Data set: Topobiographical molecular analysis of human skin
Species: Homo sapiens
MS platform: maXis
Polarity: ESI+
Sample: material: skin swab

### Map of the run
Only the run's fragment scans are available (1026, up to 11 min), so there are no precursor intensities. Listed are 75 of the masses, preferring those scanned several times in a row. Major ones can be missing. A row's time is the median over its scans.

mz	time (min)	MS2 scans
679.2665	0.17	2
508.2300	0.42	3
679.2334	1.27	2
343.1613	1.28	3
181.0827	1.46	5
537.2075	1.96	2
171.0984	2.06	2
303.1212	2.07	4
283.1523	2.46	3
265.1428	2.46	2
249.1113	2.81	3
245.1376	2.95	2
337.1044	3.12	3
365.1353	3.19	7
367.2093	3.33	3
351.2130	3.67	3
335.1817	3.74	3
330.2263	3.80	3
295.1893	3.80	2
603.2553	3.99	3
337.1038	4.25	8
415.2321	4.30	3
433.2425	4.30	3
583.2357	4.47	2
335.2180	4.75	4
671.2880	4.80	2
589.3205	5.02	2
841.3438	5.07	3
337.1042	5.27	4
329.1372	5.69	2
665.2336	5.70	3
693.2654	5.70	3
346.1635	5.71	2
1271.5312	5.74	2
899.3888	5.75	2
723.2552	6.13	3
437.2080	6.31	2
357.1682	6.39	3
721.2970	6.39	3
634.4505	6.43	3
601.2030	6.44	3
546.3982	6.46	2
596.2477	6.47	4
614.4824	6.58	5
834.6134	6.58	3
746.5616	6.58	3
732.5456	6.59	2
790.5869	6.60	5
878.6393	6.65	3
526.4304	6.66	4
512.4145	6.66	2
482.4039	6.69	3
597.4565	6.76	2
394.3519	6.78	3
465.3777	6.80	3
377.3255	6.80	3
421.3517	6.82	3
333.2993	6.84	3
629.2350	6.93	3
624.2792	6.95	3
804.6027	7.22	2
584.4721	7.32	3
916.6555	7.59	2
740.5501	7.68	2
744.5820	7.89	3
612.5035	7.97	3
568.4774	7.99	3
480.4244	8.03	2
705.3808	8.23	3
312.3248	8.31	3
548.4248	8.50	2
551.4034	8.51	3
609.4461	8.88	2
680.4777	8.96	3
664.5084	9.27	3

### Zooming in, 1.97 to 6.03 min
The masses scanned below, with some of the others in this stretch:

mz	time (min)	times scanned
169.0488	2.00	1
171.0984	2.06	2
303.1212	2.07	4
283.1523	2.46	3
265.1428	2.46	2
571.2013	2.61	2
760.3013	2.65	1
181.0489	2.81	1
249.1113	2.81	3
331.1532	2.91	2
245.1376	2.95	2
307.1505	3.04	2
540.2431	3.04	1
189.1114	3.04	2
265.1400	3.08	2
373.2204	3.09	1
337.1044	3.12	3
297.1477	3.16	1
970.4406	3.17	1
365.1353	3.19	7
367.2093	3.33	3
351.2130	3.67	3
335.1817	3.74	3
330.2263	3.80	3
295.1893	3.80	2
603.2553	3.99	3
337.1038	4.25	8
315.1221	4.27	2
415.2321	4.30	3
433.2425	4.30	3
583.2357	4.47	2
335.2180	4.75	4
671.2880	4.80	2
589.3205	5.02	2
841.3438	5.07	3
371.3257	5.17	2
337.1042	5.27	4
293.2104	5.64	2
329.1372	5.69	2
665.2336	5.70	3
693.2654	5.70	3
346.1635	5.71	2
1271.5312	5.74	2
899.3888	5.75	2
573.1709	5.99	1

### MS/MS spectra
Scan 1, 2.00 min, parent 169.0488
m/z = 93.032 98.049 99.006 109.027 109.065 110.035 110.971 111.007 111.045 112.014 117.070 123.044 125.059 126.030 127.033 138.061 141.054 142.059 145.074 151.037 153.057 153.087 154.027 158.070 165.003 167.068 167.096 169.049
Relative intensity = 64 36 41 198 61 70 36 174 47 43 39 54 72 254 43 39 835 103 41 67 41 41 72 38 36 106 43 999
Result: Composition C8H9O4+; not identified further. (p = 0.92).
Peak assignments: 169.049 C8H9O4+ (precursor); 151.037 C8H7O3+ (H2O lost); 141.054 C7H9O3+ (CO lost); 125.059 C7H9O2+ (CO2 lost); 123.044 C7H7O2+ (CH2O2 lost); 111.045 C6H7O2+ (C2H2O2 lost); 111.007 C5H3O3+ (C3H6O lost); 109.027 C6H5O2+ (C2H4O2 lost); 99.006 C4H3O3+ (C4H6O lost); 93.032 C6H5O+ (C2H4O3 lost)

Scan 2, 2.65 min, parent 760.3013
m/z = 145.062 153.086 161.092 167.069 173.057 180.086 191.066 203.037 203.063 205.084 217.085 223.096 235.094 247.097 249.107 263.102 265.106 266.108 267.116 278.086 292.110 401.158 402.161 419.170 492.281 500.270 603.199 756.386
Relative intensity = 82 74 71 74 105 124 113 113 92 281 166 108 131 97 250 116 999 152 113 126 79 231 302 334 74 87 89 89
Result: Composition C34H50NO18+; not identified further. (p = 1.00).
Peak assignments: 500.270 C21H42NO12+; 492.281 C23H42NO10+; 402.161 C14H28NO12+; 401.158 C22H25O7+; 292.110 C22H14N+; 278.086 C10H16NO8+; 267.116 C21H15+; 265.106 C14H17O5+; 263.102 C18H15O2+; 247.097 C14H15O4+; 235.094 C13H15O4+; 223.096 C12H15O4+; 217.085 C13H13O3+; 205.084 C12H13O3+; 180.086 C6H14NO5+; 173.057 C11H9O2+; 167.069 C9H11O3+

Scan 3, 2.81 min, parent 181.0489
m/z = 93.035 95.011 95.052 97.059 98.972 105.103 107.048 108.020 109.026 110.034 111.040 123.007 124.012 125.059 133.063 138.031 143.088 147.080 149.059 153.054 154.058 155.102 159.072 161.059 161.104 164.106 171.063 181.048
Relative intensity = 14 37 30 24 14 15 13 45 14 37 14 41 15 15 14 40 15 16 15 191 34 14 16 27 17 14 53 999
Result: Composition C9H9O4+; not identified further. Possibly formed in the source. (p = 0.96).
Peak assignments: 181.048 C9H9O4+ (precursor); 153.054 C8H9O3+ (CO lost); 125.059 C7H9O2+ (C2O2 lost); 107.048 C7H7O+ (C2H2O3 lost); 95.011 C5H3O2+ (C4H6O2 lost)

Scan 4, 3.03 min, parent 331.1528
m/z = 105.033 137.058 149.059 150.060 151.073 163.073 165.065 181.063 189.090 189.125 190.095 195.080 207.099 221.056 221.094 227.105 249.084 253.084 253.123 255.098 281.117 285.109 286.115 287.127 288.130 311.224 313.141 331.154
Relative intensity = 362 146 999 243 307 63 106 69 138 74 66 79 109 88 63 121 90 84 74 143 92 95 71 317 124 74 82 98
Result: C19H23O5+; most likely C19H22O5 as [M+H]+. No structure assigned. (p = 0.83).
Peak assignments: 331.154 C19H23O5+ (precursor); 313.141 C19H21O4+ (H2O lost); 287.127 C17H19O4+ (C2H4O lost); 285.109 C17H17O4+ (C2H6O lost); 281.117 C18H17O3+; 255.098 C16H15O3+ (C3H8O2 lost); 253.123 C17H17O2+ (C2H6O3 lost); 253.084 C16H13O3+; 227.105 C15H15O2+; 221.094 C16H13O+; 207.099 C12H15O3+; 195.080 C14H11O+; 189.125 C13H17O+; 189.090 C12H13O2+; 181.063 C13H9O+; 163.073 C10H11O2+; 151.073 C9H11O2+; 149.059 C9H9O2+; 137.058 C8H9O2+; 105.033 C7H5O+

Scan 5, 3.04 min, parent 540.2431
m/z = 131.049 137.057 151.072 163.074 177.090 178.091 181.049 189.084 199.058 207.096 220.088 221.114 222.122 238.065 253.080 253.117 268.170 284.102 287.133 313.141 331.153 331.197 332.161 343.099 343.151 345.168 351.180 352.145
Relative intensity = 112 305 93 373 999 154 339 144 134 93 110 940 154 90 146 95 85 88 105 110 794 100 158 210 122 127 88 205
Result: Tentative composition C26H38NO11+. (p = 0.60).
Peak assignments: 351.180 C19H27O6+; 345.168 C20H25O5+; 343.151 C20H23O5+; 343.099 C15H19O9+; 331.153 C19H23O5+; 313.141 C19H21O4+; 287.133 C10H23O9+; 268.170 C18H22NO+; 221.114 C13H17O3+; 199.058 C9H11O5+; 181.049 C9H9O4+; 177.090 C11H13O2+; 163.074 C10H11O2+; 131.049 C9H7O+

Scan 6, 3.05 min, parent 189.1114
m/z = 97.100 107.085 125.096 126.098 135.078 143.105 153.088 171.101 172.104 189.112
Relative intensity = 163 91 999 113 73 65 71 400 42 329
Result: Tentatively Azelaic acid, O=C(O)CCCCCCCC(=O)O (C9H16O4, [M+H]+). (p = 0.68). Likely class: Fatty Acyls.
Peak assignments: 171.101 C9H15O3+ (H2O lost); 143.105 C8H15O2+ (CH2O2 lost); 135.078 C9H11O+ (3 H2O lost); 125.096 C8H13O+ (CH2O2 + H2O lost); 107.085 C8H11+; 97.100 C7H13+ (C2H4O4 lost)
Candidates for C9H16O4 [M+H]+, with the chance of each: Azelaic acid, O=C(O)CCCCCCCC(=O)O, p=0.68; not listed, p=0.32

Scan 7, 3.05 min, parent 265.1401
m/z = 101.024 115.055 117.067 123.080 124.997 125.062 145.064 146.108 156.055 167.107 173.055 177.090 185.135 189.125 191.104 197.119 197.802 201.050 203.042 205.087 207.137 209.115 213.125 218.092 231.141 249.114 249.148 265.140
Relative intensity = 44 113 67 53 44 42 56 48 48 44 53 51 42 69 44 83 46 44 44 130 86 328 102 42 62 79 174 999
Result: Tentative composition C15H21O4+. This scan alone may not settle the call. (p = 0.78).
Peak assignments: 265.140 C15H21O4+ (precursor); 249.114 C14H17O4+ (CH4 lost); 209.115 C12H17O3+ (C3H4O lost); 207.137 C13H19O2+ (C2H2O2 lost); 205.087 C12H13O3+ (C3H8O lost); 191.104 C12H15O2+ (C3H6O2 lost); 189.125 C13H17O+ (C2H4O3 lost); 177.090 C11H13O2+ (C4H8O2 lost); 167.107 C10H15O2+ (C5H6O2 lost); 145.064 C10H9O+; 123.080 C8H11O+; 117.067 C9H9+; 115.055 C9H7+; 101.024 C4H5O3+
Candidates for C15H20O4 [M+H]+, with the chance of each: Illudin S, CC1=C2C(=CC(C)(CO)C2O)C(=O)C(C)(O)C12CC2, p=0.07; propan-2-yl 2,4-dimethoxy-6-[(E)-prop-1-enyl]benzoate, CC=Cc1cc(OC)cc(OC)c1C(=O)OC(C)C, p=0.03; not listed, p=0.90

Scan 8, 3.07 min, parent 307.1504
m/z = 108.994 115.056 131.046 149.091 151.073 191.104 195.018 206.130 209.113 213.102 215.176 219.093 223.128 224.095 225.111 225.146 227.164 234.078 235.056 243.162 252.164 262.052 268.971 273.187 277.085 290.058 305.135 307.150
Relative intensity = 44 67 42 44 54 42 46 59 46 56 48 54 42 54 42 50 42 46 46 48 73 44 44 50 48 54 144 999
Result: Tentative composition C15H24NaO5+. This ion alone may not settle the call.

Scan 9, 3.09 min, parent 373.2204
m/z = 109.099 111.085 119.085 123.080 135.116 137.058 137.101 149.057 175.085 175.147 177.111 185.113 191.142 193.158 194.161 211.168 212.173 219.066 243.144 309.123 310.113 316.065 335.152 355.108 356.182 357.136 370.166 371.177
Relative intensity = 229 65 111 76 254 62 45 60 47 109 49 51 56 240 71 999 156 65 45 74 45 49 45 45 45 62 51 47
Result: [M+H]+ of C19H32O7; a weak lead is CC1=C(CCC(C)OC2OC(CO)C(O)C(O)C2O)C(C)(C)CC(=O)C1 or something close to it. (p = 0.51). Likely class: Fatty Acyls.
Peak assignments: 211.168 C13H23O2+; 193.158 C13H21O+; 191.142 C13H19O+; 177.111 C8H17O4+; 175.147 C13H19+; 149.057 C9H9O2+; 137.058 C8H9O2+; 135.116 C10H15+; 123.080 C8H11O+; 119.085 C9H11+; 109.099 C8H13+

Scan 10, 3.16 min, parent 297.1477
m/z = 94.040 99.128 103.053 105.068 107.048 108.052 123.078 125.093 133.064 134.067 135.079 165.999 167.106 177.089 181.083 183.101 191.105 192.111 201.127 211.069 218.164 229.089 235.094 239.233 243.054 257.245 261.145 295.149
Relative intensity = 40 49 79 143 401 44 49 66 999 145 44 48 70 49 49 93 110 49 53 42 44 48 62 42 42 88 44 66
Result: C19H21O3+; most likely C19H20O3 as [M+H]+. No structure assigned. (p = 0.76).
Peak assignments: 201.127 C14H17O+ (C5H4O2 lost); 191.105 C12H15O2+; 183.101 C10H15O3+; 181.083 C10H13O3+; 177.089 C11H13O2+; 167.106 C10H15O2+; 135.079 C9H11O+; 133.064 C9H9O+; 107.048 C7H7O+; 105.068 C8H9+; 103.053 C8H7+

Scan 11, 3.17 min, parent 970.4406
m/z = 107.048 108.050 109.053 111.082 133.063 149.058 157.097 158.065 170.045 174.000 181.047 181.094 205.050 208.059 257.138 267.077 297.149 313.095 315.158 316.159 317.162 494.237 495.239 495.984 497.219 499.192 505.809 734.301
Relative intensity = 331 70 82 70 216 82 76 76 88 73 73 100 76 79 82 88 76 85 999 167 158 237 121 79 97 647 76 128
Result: [2M+NH4]+ of C25H32O9; a weak lead is O=C(CCc1ccc(O)cc1)CC(CCc1ccc(O)cc1)OC1OC(CO)C(O)C(O)C1O or something close to it. This ion alone may not settle the call. (p = 0.64).
Peak assignments: 734.301 C36H48NO15+; 315.158 C19H23O4+; 297.149 C19H21O3+; 267.077 C20H11O+; 257.138 C13H21O5+; 208.059 C10H10NO4+; 205.050 C11H9O4+; 181.047 C9H9O4+; 170.045 C7H8NO4+; 149.058 C9H9O2+; 133.063 C9H9O+; 107.048 C7H7O+

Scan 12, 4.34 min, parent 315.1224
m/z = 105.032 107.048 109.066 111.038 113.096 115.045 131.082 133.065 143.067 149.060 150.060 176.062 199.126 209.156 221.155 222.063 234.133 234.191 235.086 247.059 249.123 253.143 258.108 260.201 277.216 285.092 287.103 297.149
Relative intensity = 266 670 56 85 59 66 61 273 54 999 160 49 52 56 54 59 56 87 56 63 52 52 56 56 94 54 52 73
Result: Composition C18H19O5+; not identified further. (p = 0.91).
Peak assignments: 247.059 C13H11O5+ (C5H8 lost); 149.060 C9H9O2+; 133.065 C9H9O+; 113.096 C7H13O+; 109.066 C7H9O+; 107.048 C7H7O+; 105.032 C7H5O+

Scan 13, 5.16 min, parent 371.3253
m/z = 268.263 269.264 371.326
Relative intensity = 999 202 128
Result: Composition C21H43N2O3+; not identified further. (p = 0.99).
Peak assignments: 371.326 C21H43N2O3+ (precursor); 268.263 C17H34NO+

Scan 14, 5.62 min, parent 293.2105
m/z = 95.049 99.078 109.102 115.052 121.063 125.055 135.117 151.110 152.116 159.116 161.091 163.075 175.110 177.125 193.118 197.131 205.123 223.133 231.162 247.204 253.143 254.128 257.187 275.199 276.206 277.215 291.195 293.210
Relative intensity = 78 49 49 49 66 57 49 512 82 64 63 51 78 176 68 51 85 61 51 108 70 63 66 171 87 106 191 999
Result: Composition C18H29O3+; not identified further. (p = 0.93).
Peak assignments: 293.210 C18H29O3+ (precursor); 275.199 C18H27O2+ (H2O lost); 257.187 C18H25O+ (2 H2O lost); 247.204 C17H27O+ (CH2O2 lost); 223.133 C13H19O3+ (C5H10 lost); 205.123 C13H17O2+ (C5H12O lost); 197.131 C15H17+; 177.125 C12H17O+; 175.110 C12H15O+; 163.075 C10H11O2+; 159.116 C12H15+; 151.110 C10H15O+; 135.117 C10H15+; 121.063 C8H9O+; 115.052 C9H7+; 109.102 C8H13+; 95.049 C6H7O+

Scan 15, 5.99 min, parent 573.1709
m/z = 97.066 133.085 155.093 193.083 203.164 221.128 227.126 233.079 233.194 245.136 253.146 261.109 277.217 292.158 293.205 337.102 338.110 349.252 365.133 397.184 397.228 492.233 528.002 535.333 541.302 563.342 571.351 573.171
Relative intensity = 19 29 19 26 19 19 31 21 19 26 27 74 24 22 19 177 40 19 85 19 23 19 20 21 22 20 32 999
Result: C30H30NaO10+; most likely C30H30O10 as [M+Na]+. No structure assigned. This ion alone may not settle the call. (p = 0.90).
Peak assignments: 573.171 C30H30NaO10+ (precursor); 133.085 C6H13O3+; 97.066 C6H9O+

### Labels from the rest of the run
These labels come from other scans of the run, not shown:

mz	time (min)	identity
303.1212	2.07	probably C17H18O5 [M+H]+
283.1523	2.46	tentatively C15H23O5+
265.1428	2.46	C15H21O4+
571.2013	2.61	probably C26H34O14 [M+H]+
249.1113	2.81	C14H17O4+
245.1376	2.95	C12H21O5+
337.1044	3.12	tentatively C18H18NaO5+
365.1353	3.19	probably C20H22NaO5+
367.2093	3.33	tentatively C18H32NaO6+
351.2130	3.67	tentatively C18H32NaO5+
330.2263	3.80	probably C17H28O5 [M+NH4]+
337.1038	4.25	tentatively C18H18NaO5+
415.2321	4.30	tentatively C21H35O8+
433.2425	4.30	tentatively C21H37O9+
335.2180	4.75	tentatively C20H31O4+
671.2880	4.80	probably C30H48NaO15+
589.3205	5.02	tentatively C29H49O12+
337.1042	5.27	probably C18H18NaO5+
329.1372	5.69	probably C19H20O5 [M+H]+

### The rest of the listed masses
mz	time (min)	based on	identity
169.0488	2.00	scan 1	C8H9O4+
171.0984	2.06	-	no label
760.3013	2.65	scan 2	C34H50NO18+
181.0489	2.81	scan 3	C9H9O4+
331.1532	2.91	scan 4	probably C19H22O5 [M+H]+
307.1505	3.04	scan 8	tentatively C15H24NaO5+
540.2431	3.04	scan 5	tentatively C26H38NO11+
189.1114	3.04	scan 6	tentatively Azelaic acid, C9H16O4 [M+H]+
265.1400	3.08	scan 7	tentatively C15H21O4+
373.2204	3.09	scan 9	tentatively CC1=C(CCC(C)OC2OC(CO)C(O)C(O)C2O)C(C)(C)CC(=O)C1 or an isomer, C19H32O7 [M+H]+
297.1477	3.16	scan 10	probably C19H20O3 [M+H]+
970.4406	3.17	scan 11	tentatively O=C(CCc1ccc(O)cc1)CC(CCc1ccc(O)cc1)OC1OC(CO)C(O)C(O)C1O or an isomer, C25H32O9 [2M+NH4]+
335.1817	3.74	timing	probably [M+Na]+ of the molecule that gives 330.2263 (C17H28O5)
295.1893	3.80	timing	probably [M+H-H2O]+ of the molecule that gives 330.2263 (C17H28O5)
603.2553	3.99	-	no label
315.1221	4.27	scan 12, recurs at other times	C18H19O5+ (perhaps background, or a peak's tail)
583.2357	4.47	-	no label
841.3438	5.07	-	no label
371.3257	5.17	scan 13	C21H43N2O3+
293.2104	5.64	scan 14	C18H29O3+
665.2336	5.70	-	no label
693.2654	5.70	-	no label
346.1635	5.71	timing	probably [M+NH4]+ of the molecule that gives 329.1372 (C19H20O5)
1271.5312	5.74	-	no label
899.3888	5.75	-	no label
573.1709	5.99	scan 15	probably C30H30O10 [M+Na]+

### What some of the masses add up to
- At 3.80 min, 3 masses probably come from one molecule, C17H28O5: 330.2263 [M+NH4]+, 335.1817 [M+Na]+ and 295.1893 [M+H-H2O]+.
- At 5.69 min, 2 masses probably come from one molecule, C19H20O5: 329.1372 [M+H]+ and 346.1635 [M+NH4]+.